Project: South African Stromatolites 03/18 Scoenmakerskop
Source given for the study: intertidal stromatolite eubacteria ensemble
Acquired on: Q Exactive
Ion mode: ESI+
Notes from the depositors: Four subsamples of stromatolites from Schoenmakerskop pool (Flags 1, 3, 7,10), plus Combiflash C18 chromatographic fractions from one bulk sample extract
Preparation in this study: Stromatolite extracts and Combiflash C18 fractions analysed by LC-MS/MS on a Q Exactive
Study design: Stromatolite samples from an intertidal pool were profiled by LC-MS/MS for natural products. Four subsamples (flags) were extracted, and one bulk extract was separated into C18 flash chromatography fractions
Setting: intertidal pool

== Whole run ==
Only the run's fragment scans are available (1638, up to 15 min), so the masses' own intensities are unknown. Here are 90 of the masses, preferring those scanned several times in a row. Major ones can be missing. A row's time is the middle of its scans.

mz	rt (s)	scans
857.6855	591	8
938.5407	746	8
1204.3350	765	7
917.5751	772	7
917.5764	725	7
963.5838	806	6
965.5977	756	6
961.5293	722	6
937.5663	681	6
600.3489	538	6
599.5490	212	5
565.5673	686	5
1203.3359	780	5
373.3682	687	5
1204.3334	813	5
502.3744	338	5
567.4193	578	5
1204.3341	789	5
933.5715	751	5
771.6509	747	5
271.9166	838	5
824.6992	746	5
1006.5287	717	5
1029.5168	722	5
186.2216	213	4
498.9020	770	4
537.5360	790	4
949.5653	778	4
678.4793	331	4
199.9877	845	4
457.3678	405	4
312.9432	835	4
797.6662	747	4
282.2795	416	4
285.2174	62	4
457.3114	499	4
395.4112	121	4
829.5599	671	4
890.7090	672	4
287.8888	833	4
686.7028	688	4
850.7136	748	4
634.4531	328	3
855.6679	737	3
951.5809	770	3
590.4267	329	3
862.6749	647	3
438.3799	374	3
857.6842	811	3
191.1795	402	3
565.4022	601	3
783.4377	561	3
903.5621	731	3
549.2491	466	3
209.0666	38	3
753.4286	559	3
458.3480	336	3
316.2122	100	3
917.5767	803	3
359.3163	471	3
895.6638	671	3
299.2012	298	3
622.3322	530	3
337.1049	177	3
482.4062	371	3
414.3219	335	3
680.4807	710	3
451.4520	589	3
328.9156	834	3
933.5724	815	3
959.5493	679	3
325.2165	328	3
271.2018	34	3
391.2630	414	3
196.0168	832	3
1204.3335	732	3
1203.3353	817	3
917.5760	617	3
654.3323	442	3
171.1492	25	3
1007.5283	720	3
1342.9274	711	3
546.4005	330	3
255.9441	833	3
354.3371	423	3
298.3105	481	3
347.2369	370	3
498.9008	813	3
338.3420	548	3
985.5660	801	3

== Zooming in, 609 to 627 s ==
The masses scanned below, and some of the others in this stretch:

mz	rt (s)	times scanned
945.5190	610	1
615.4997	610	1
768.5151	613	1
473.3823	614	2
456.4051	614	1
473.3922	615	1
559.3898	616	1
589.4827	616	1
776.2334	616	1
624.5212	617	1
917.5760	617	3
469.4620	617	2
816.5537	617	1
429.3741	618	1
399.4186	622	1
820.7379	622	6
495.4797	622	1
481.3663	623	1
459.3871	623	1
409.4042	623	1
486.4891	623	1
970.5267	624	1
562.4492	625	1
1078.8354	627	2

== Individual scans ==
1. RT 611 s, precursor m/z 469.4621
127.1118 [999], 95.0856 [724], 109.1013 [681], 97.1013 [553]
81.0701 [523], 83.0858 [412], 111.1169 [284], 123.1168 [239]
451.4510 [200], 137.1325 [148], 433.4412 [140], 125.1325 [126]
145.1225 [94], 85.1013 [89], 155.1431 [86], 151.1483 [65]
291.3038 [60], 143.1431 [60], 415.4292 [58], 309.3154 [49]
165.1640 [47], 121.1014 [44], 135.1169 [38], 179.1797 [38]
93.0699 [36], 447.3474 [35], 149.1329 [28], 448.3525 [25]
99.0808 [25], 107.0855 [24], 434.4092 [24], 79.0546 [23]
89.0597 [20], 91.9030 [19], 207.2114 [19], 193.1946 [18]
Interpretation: Ion C30H61O3+, likely [M+H]+ of C30H60O3; structure open. (p = 0.72).
Peaks: 81.0701 = C6H9+ | 83.0858 = C6H11+ | 85.1013 = C6H13+ | 95.0856 = C7H11+ | 97.1013 = C7H13+ | 109.1013 = C8H13+ | 111.1169 = C8H15+ | 121.1014 = C9H13+ | 123.1168 = C9H15+ | 125.1325 = C9H17+ | 127.1118 = C8H15O+ | 137.1325 = C10H17+ | 143.1431 = C9H19O+ | 145.1225 = C8H17O2+ | 151.1483 = C11H19+ | 155.1431 = C10H19O+ | 165.1640 = C12H21+ | 309.3154 = C21H41O+ | 415.4292 = C30H55+ | 433.4412 = C30H57O+ | 451.4510 = C30H59O2+

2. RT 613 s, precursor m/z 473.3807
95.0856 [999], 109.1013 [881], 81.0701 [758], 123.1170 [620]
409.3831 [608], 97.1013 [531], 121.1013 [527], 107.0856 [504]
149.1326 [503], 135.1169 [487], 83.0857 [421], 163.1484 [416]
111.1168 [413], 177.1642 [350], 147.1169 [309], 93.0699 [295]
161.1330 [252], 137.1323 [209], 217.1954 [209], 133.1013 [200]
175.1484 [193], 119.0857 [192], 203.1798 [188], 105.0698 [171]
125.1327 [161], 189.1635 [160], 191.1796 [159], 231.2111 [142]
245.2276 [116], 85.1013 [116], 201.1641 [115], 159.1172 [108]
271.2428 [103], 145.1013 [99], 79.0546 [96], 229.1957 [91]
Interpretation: Ranked ion formulas (unconfirmed): C31H53OS+ 0.72. The first would be C31H52OS as [M+H]+. Under C31H53OS+: peaks explained: 409.3831 C30H49+, 271.2428 C20H31+, 245.2276 C18H29+, 231.2111 C17H27+, 229.1957 C17H25+, 217.1954 C16H25+, 203.1798 C15H23+, 201.1641 C15H21+, 191.1796 C14H23+, 189.1635 C14H21+, 177.1642 C13H21+, 175.1484 C13H19+, 163.1484 C12H19+, 161.1330 C12H17+, 159.1172 C12H15+, 149.1326 C11H17+, 147.1169 C11H15+, 145.1013 C11H13+, 137.1323 C10H17+, 135.1169 C10H15+, 133.1013 C10H13+, 125.1327 C9H17+, 123.1170 C9H15+, 121.1013 C9H13+, 119.0857 C9H11+, 111.1168 C8H15+, 109.1013 C8H13+, 107.0856 C8H11+, 105.0698 C8H9+, 97.1013 C7H13+, 95.0856 C7H11+, 93.0699 C7H9+, 85.1013 C6H13+, 83.0857 C6H11+, 81.0701 C6H9+, 79.0546 C6H7+.

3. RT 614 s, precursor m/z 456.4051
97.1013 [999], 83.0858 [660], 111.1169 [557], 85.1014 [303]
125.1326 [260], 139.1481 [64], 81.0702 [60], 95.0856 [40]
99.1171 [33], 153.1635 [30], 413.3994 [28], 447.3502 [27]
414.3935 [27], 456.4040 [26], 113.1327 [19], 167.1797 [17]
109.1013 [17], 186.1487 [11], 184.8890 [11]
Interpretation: The ion is C27H54NO4+. (p = 0.99).
Peaks: 81.0702 = C6H9+ | 83.0858 = C6H11+ | 85.1014 = C6H13+ | 97.1013 = C7H13+ | 111.1169 = C8H15+ | 125.1326 = C9H17+ | 139.1481 = C10H19+ | 456.4040 = precursor

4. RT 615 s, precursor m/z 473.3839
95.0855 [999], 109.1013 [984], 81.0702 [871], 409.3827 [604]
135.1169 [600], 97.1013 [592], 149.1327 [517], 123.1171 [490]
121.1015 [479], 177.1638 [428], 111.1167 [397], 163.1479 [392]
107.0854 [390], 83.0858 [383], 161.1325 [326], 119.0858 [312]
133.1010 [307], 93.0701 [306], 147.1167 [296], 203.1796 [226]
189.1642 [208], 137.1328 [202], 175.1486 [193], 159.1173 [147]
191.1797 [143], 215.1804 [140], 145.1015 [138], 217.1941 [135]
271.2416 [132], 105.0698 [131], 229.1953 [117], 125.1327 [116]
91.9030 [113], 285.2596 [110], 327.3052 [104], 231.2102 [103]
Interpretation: Ranked ion formulas (unconfirmed): C27H53O6+ 0.89. The first would be C27H52O6 as [M+H]+. Under C27H53O6+: assigned product ions: 327.3052 C24H39+, 231.2102 C17H27+, 229.1953 C17H25+, 215.1804 C16H23+, 203.1796 C15H23+, 191.1797 C14H23+, 189.1642 C14H21+, 177.1638 C13H21+, 175.1486 C13H19+, 163.1479 C12H19+, 161.1325 C12H17+, 159.1173 C12H15+, 149.1327 C11H17+, 147.1167 C11H15+, 145.1015 C11H13+, 137.1328 C10H17+, 135.1169 C10H15+, 133.1010 C10H13+, 125.1327 C9H17+, 123.1171 C9H15+, 121.1015 C9H13+, 119.0858 C9H11+, 111.1167 C8H15+, 109.1013 C8H13+, 107.0854 C8H11+, 105.0698 C8H9+, 97.1013 C7H13+, 95.0855 C7H11+, 93.0701 C7H9+, 83.0858 C6H11+, 81.0702 C6H9+.

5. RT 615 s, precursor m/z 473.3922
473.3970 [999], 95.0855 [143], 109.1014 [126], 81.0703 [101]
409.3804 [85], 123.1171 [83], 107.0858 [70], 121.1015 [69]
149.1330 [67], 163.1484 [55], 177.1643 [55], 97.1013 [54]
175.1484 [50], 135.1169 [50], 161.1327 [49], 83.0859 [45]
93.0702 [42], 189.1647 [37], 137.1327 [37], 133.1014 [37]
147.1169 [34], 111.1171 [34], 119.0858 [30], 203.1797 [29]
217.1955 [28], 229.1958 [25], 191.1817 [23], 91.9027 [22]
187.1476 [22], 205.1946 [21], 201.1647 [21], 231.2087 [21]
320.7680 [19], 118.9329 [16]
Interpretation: By mass alone: 163.1484 C12H19+, 161.1327 C12H17+, 149.1330 C11H17+, 147.1169 C11H15+, 137.1327 C10H17+, 135.1169 C10H15+, 133.1014 C10H13+, 123.1171 C9H15+, 121.1015 C9H13+, 119.0858 C9H11+, 111.1171 C8H15+, 109.1014 C8H13+, 107.0858 C8H11+, 97.1013 C7H13+, 95.0855 C7H11+, 93.0702 C7H9+, 83.0859 C6H11+, 81.0703 C6H9+.

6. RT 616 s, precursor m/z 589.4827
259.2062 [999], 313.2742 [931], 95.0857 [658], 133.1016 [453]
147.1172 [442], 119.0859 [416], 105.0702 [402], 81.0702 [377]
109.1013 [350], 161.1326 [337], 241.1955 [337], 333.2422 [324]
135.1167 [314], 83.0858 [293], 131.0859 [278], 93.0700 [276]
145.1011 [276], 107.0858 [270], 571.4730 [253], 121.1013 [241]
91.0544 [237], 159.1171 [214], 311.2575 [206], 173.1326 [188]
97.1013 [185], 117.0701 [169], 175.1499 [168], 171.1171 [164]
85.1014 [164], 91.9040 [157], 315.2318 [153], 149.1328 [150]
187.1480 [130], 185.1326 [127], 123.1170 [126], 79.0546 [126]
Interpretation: Ion C37H65O5+, likely [M+H]+ of C37H64O5; structure open. (p = 0.91). Class: Glycerolipids.
Peaks: 79.0546 = C6H7+ | 81.0702 = C6H9+ | 83.0858 = C6H11+ | 85.1014 = C6H13+ | 91.0544 = C7H7+ | 93.0700 = C7H9+ | 95.0857 = C7H11+ | 97.1013 = C7H13+ | 105.0702 = C8H9+ | 107.0858 = C8H11+ | 109.1013 = C8H13+ | 117.0701 = C9H9+ | 119.0859 = C9H11+ | 121.1013 = C9H13+ | 123.1170 = C9H15+ | 131.0859 = C10H11+ | 133.1016 = C10H13+ | 135.1167 = C10H15+ | 145.1011 = C11H13+ | 147.1172 = C11H15+ | 149.1328 = C11H17+ | 159.1171 = C12H15+ | 161.1326 = C12H17+ | 171.1171 = C13H15+ | 173.1326 = C13H17+ | 185.1326 = C14H17+ | 187.1480 = C14H19+ | 241.1955 = C18H25+ | 259.2062 = C18H27O+ | 311.2575 = C19H35O3+ | 313.2742 = C19H37O3+ | 315.2318 = C21H31O2+ | 333.2422 = C21H33O3+ | 571.4730 = C37H63O4+

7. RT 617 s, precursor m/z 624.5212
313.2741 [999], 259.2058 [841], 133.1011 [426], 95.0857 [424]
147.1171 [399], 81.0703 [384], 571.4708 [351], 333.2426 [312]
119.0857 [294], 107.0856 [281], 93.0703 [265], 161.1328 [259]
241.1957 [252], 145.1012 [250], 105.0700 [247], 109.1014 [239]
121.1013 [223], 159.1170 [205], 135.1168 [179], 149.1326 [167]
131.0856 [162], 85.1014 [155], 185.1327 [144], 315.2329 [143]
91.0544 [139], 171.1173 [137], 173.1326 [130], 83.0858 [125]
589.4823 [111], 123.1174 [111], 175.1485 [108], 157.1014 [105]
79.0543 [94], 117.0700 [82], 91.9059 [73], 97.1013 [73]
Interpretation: Ion formula probably C37H70NO6+.
Peaks: 79.0543 = C6H7+ | 81.0703 = C6H9+ | 83.0858 = C6H11+ | 85.1014 = C6H13+ | 91.0544 = C7H7+ | 93.0703 = C7H9+ | 95.0857 = C7H11+ | 97.1013 = C7H13+ | 105.0700 = C8H9+ | 107.0856 = C8H11+ | 109.1014 = C8H13+ | 117.0700 = C9H9+ | 119.0857 = C9H11+ | 121.1013 = C9H13+ | 123.1174 = C9H15+ | 131.0856 = C10H11+ | 133.1011 = C10H13+ | 135.1168 = C10H15+ | 145.1012 = C11H13+ | 147.1171 = C11H15+ | 149.1326 = C11H17+ | 157.1014 = C12H13+ | 159.1170 = C12H15+ | 161.1328 = C12H17+ | 171.1173 = C13H15+ | 173.1326 = C13H17+ | 175.1485 = C13H19+ | 185.1327 = C14H17+ | 241.1957 = C18H25+ | 259.2058 = C18H27O+ | 313.2741 = C19H37O3+ | 315.2329 = C21H31O2+ | 333.2426 = C21H33O3+ | 571.4708 = C37H63O4+ | 589.4823 = C37H65O5+

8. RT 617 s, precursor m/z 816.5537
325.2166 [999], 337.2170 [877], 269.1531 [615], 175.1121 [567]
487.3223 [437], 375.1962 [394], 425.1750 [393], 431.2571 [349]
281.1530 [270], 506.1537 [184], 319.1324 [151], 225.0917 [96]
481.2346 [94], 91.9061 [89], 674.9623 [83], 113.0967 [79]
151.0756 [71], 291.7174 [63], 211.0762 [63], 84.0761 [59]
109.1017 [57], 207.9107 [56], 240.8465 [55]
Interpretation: Ion formula probably C45H80NNaO8P+. Another ion of the same compound would help confirm this. (p = 0.73).
Peaks: 109.1017 = C8H13+ | 113.0967 = C7H13O+ | 151.0756 = C9H11O2+ | 175.1121 = C12H15O+ | 211.0762 = C14H11O2+ | 225.0917 = C15H13O2+ | 269.1531 = C18H21O2+ | 281.1530 = C19H21O2+ | 319.1324 = C21H19O3+ | 325.2166 = C22H29O2+ | 337.2170 = C23H29O2+ | 375.1962 = C25H27O3+ | 487.3223 = C29H46NO3P+•

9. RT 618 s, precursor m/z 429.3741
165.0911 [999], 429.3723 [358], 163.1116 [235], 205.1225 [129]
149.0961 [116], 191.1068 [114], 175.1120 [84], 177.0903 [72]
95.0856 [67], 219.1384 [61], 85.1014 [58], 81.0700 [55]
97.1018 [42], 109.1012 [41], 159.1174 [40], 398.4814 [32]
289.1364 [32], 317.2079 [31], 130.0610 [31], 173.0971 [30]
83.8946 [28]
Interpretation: The ion is C29H49O2+. (p = 0.98). Class: Prenol lipids.
Peaks: 81.0700 = C6H9+ | 85.1014 = C6H13+ | 95.0856 = C7H11+ | 97.1018 = C7H13+ | 109.1012 = C8H13+ | 149.0961 = C10H13O+ | 159.1174 = C12H15+ | 163.1116 = C11H15O+ | 165.0911 = C10H13O2+ | 175.1120 = C12H15O+ | 177.0903 = C11H13O2+ | 191.1068 = C12H15O2+ | 205.1225 = C13H17O2+ | 219.1384 = C14H19O2+ | 429.3723 = precursor
Chance of each structure for C29H48O2 [M+H]+: Cc1c(C)c2c(c(C)c1O)CCC(C)(C=CCC(C)CCCC(C)CCCC(C)C)O2 (0.26) | something else (0.74)

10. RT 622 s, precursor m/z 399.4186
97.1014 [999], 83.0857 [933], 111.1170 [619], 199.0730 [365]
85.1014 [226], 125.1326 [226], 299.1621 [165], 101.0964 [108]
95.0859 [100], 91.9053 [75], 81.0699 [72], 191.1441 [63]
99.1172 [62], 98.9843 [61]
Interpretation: Ion C26H55O2+, likely [M+H]+ of C26H54O2; structure open. (p = 0.94). Class: Fatty Acyls.
Peaks: 81.0699 = C6H9+ | 83.0857 = C6H11+ | 85.1014 = C6H13+ | 95.0859 = C7H11+ | 97.1014 = C7H13+ | 99.1172 = C7H15+ | 101.0964 = C6H13O+ | 111.1170 = C8H15+ | 125.1326 = C9H17+
Chance of each structure for C26H54O2 [M+H]+: hexacosane-1,14-diol, CCCCCCCCCCCCC(O)CCCCCCCCCCCCCO (0.07) | hexacosane-1,13-diol, CCCCCCCCCCCCCC(O)CCCCCCCCCCCCO (0.06) | CCCCCCCCCCCCCCC(O)CCCCCCCCCCCO (0.05) | hexacosane-1,16-diol, CCCCCCCCCCC(O)CCCCCCCCCCCCCCCO (0.04) | 1,26-Hexacosanediol, OCCCCCCCCCCCCCCCCCCCCCCCCCCO (0.04) | something else (0.74)

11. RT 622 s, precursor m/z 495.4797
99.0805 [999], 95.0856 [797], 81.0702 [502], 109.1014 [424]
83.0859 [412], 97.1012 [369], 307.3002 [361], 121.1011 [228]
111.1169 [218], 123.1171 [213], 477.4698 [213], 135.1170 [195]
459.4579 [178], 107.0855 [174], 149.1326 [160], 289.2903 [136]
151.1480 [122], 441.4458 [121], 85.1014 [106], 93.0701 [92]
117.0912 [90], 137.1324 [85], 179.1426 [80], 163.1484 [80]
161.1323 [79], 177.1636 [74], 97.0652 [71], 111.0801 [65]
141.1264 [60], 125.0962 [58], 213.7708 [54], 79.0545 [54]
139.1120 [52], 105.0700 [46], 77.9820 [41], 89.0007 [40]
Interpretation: Precursor loses H2O to 477.4698, 2 H2O to 459.4579. By mass alone: 163.1484 C12H19+, 161.1323 C12H17+, 151.1480 C11H19+, 149.1326 C11H17+, 139.1120 C9H15O+, 137.1324 C10H17+, 135.1170 C10H15+, 125.0962 C8H13O+, 123.1171 C9H15+, 121.1011 C9H13+, 117.0912 C6H13O2+, 111.1169 C8H15+, 109.1014 C8H13+, 107.0855 C8H11+, 99.0805 C6H11O+, 97.1012 C7H13+, 97.0652 C6H9O+, 95.0856 C7H11+, 93.0701 C7H9+, 85.1014 C6H13+, 83.0859 C6H11+, 81.0702 C6H9+, 79.0545 C6H7+.

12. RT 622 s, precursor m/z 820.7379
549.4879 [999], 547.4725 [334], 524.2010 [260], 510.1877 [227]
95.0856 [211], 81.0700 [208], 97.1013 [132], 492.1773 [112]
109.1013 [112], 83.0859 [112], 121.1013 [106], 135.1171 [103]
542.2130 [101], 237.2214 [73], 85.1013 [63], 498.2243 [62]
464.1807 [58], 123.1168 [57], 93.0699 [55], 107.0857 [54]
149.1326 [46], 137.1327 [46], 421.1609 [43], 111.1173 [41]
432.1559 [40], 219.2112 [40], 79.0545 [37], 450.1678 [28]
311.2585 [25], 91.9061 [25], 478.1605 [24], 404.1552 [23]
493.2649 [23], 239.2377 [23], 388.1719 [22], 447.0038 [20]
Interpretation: Level 3: TG 48:2 | C51H94O6 | [M+NH4]+. Only the total of carbons and double bonds is known.
Peaks: 81.0700 = C6H9+ | 83.0859 = C6H11+ | 85.1013 = C6H13+ | 93.0699 = C7H9+ | 95.0856 = C7H11+ | 97.1013 = C7H13+ | 107.0857 = C8H11+ | 109.1013 = C8H13+ | 111.1173 = C8H15+ | 121.1013 = C9H13+ | 123.1168 = C9H15+ | 135.1171 = C10H15+ | 137.1327 = C10H17+ | 149.1326 = C11H17+ | 237.2214 = C16H29O+ | 547.4725 = C35H63O4+ | 549.4879 = C35H65O4+

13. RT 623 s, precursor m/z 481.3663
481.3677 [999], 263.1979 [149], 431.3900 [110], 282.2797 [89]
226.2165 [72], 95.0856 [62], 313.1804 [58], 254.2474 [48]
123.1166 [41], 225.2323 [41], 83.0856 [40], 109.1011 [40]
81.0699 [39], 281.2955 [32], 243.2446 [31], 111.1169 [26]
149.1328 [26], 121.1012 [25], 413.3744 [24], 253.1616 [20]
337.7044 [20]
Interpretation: Ion formula probably C30H50NaO3+. Another ion of the same compound would help confirm this.

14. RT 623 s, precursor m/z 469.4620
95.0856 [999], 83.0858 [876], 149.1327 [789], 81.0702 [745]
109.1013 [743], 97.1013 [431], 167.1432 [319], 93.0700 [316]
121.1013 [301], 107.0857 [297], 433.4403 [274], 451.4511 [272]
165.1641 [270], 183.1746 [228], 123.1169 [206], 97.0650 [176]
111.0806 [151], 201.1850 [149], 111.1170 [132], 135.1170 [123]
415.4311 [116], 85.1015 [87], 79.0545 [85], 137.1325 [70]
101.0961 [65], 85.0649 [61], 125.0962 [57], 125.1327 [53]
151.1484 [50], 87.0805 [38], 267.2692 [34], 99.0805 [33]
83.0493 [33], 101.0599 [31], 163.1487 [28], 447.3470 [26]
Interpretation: Ion C30H61O3+, likely [M+H]+ of C30H60O3; structure open. (p = 0.72).
Peaks: 79.0545 = C6H7+ | 81.0702 = C6H9+ | 83.0858 = C6H11+ | 85.0649 = C5H9O+ | 85.1015 = C6H13+ | 93.0700 = C7H9+ | 95.0856 = C7H11+ | 97.0650 = C6H9O+ | 97.1013 = C7H13+ | 101.0961 = C6H13O+ | 107.0857 = C8H11+ | 109.1013 = C8H13+ | 111.0806 = C7H11O+ | 111.1170 = C8H15+ | 121.1013 = C9H13+ | 123.1169 = C9H15+ | 125.0962 = C8H13O+ | 125.1327 = C9H17+ | 135.1170 = C10H15+ | 137.1325 = C10H17+ | 149.1327 = C11H17+ | 151.1484 = C11H19+ | 165.1641 = C12H21+ | 167.1432 = C11H19O+ | 183.1746 = C12H23O+ | 201.1850 = C12H25O2+ | 415.4311 = C30H55+ | 433.4403 = C30H57O+ | 451.4511 = C30H59O2+

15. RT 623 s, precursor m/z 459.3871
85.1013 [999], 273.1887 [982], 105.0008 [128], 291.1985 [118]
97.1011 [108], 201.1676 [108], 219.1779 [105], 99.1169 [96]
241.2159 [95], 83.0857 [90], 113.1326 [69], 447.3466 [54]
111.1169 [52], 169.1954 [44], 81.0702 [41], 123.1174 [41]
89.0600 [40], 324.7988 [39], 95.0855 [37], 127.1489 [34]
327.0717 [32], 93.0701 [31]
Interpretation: Ranked ion formulas (unconfirmed): C27H55O3S+ 0.66. The first would be C27H54O3S as [M+H]+. Under C27H55O3S+: fragments: 291.1985 C15H31O3S+, 273.1887 C15H29O2S+, 241.2159 C15H29O2+, 219.1779 C12H27OS+, 201.1676 C12H25S+, 169.1954 C12H25+, 123.1174 C9H15+, 113.1326 C8H17+, 111.1169 C8H15+, 105.0008 C3H5O2S+, 99.1169 C7H15+, 97.1011 C7H13+, 85.1013 C6H13+, 83.0857 C6H11+, 81.0702 C6H9+.

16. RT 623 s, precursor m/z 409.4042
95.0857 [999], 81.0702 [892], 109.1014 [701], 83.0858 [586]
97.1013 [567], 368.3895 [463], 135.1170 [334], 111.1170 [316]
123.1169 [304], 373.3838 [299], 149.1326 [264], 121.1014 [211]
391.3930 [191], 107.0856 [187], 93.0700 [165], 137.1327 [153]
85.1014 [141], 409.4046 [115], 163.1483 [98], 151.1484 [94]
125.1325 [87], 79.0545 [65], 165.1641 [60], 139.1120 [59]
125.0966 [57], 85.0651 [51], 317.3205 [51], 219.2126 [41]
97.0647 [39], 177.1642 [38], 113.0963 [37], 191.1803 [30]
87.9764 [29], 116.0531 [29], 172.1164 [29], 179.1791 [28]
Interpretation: Ion C27H53O2+, likely [M+H]+ of C27H52O2; structure open. A better scan would help confirm this. (p = 0.84).
Peaks: 79.0545 = C6H7+ | 81.0702 = C6H9+ | 83.0858 = C6H11+ | 85.0651 = C5H9O+ | 85.1014 = C6H13+ | 93.0700 = C7H9+ | 95.0857 = C7H11+ | 97.1013 = C7H13+ | 107.0856 = C8H11+ | 109.1014 = C8H13+ | 111.1170 = C8H15+ | 121.1014 = C9H13+ | 123.1169 = C9H15+ | 125.0966 = C8H13O+ | 125.1325 = C9H17+ | 135.1170 = C10H15+ | 137.1327 = C10H17+ | 139.1120 = C9H15O+ | 149.1326 = C11H17+ | 151.1484 = C11H19+ | 163.1483 = C12H19+ | 165.1641 = C12H21+ | 373.3838 = C27H49+ | 391.3930 = C27H51O+ | 409.4046 = precursor

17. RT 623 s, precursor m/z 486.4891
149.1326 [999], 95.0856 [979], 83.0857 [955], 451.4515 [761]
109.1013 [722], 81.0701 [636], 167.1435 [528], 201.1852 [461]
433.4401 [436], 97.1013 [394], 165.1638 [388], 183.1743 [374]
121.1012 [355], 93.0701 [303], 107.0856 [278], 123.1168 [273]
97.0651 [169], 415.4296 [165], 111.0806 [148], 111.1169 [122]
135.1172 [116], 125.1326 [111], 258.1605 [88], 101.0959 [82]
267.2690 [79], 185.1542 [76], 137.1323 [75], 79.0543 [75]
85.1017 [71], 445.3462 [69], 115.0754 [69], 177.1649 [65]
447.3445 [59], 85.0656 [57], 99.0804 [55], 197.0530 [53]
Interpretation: Ion formula probably C30H64NO3+. (p = 0.83).
Peaks: 79.0543 = C6H7+ | 81.0701 = C6H9+ | 83.0857 = C6H11+ | 85.0656 = C5H9O+ | 85.1017 = C6H13+ | 93.0701 = C7H9+ | 95.0856 = C7H11+ | 97.0651 = C6H9O+ | 97.1013 = C7H13+ | 99.0804 = C6H11O+ | 101.0959 = C6H13O+ | 107.0856 = C8H11+ | 109.1013 = C8H13+ | 111.0806 = C7H11O+ | 111.1169 = C8H15+ | 115.0754 = C6H11O2+ | 121.1012 = C9H13+ | 123.1168 = C9H15+ | 125.1326 = C9H17+ | 135.1172 = C10H15+ | 137.1323 = C10H17+ | 149.1326 = C11H17+ | 165.1638 = C12H21+ | 167.1435 = C11H19O+ | 177.1649 = C13H21+ | 183.1743 = C12H23O+ | 185.1542 = C11H21O2+ | 201.1852 = C12H25O2+ | 267.2690 = C18H35O+ | 415.4296 = C30H55+ | 433.4401 = C30H57O+ | 451.4515 = C30H59O2+

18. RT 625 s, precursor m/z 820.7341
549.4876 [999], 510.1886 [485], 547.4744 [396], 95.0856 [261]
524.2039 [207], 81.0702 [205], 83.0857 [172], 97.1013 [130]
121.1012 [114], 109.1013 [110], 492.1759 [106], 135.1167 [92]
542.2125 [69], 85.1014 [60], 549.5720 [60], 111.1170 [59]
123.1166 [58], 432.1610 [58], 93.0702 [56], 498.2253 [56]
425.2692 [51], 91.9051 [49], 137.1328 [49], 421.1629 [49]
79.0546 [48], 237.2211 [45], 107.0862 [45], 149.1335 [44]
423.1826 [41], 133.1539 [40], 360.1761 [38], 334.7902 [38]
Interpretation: By mass alone: 135.1167 C10H15+, 123.1166 C9H15+, 121.1012 C9H13+, 111.1170 C8H15+, 109.1013 C8H13+, 97.1013 C7H13+, 95.0856 C7H11+, 93.0702 C7H9+, 85.1014 C6H13+, 83.0857 C6H11+, 81.0702 C6H9+.

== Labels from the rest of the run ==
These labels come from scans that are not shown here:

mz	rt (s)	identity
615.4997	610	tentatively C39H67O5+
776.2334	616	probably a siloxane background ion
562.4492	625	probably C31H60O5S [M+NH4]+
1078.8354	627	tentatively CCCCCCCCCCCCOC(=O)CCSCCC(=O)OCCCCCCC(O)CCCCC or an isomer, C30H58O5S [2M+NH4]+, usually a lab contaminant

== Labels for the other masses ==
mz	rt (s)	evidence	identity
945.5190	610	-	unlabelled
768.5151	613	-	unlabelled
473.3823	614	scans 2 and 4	unlabelled
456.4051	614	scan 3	C27H54NO4+
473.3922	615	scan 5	unlabelled
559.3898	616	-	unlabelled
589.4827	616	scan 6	probably C37H64O5 [M+H]+
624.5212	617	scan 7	tentatively C37H70NO6+
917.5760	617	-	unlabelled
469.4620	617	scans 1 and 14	probably C30H60O3 [M+H]+
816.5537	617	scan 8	tentatively C45H80NNaO8P+
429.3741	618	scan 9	C29H49O2+
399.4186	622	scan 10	probably C26H54O2 [M+H]+
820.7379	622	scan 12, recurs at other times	TG 48:2, C51H94O6 [M+NH4]+ (perhaps background, or a peak's tail)
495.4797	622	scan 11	unlabelled
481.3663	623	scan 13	tentatively C30H50NaO3+
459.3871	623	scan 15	unlabelled
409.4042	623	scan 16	probably C27H52O2 [M+H]+
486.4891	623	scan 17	tentatively C30H64NO3+
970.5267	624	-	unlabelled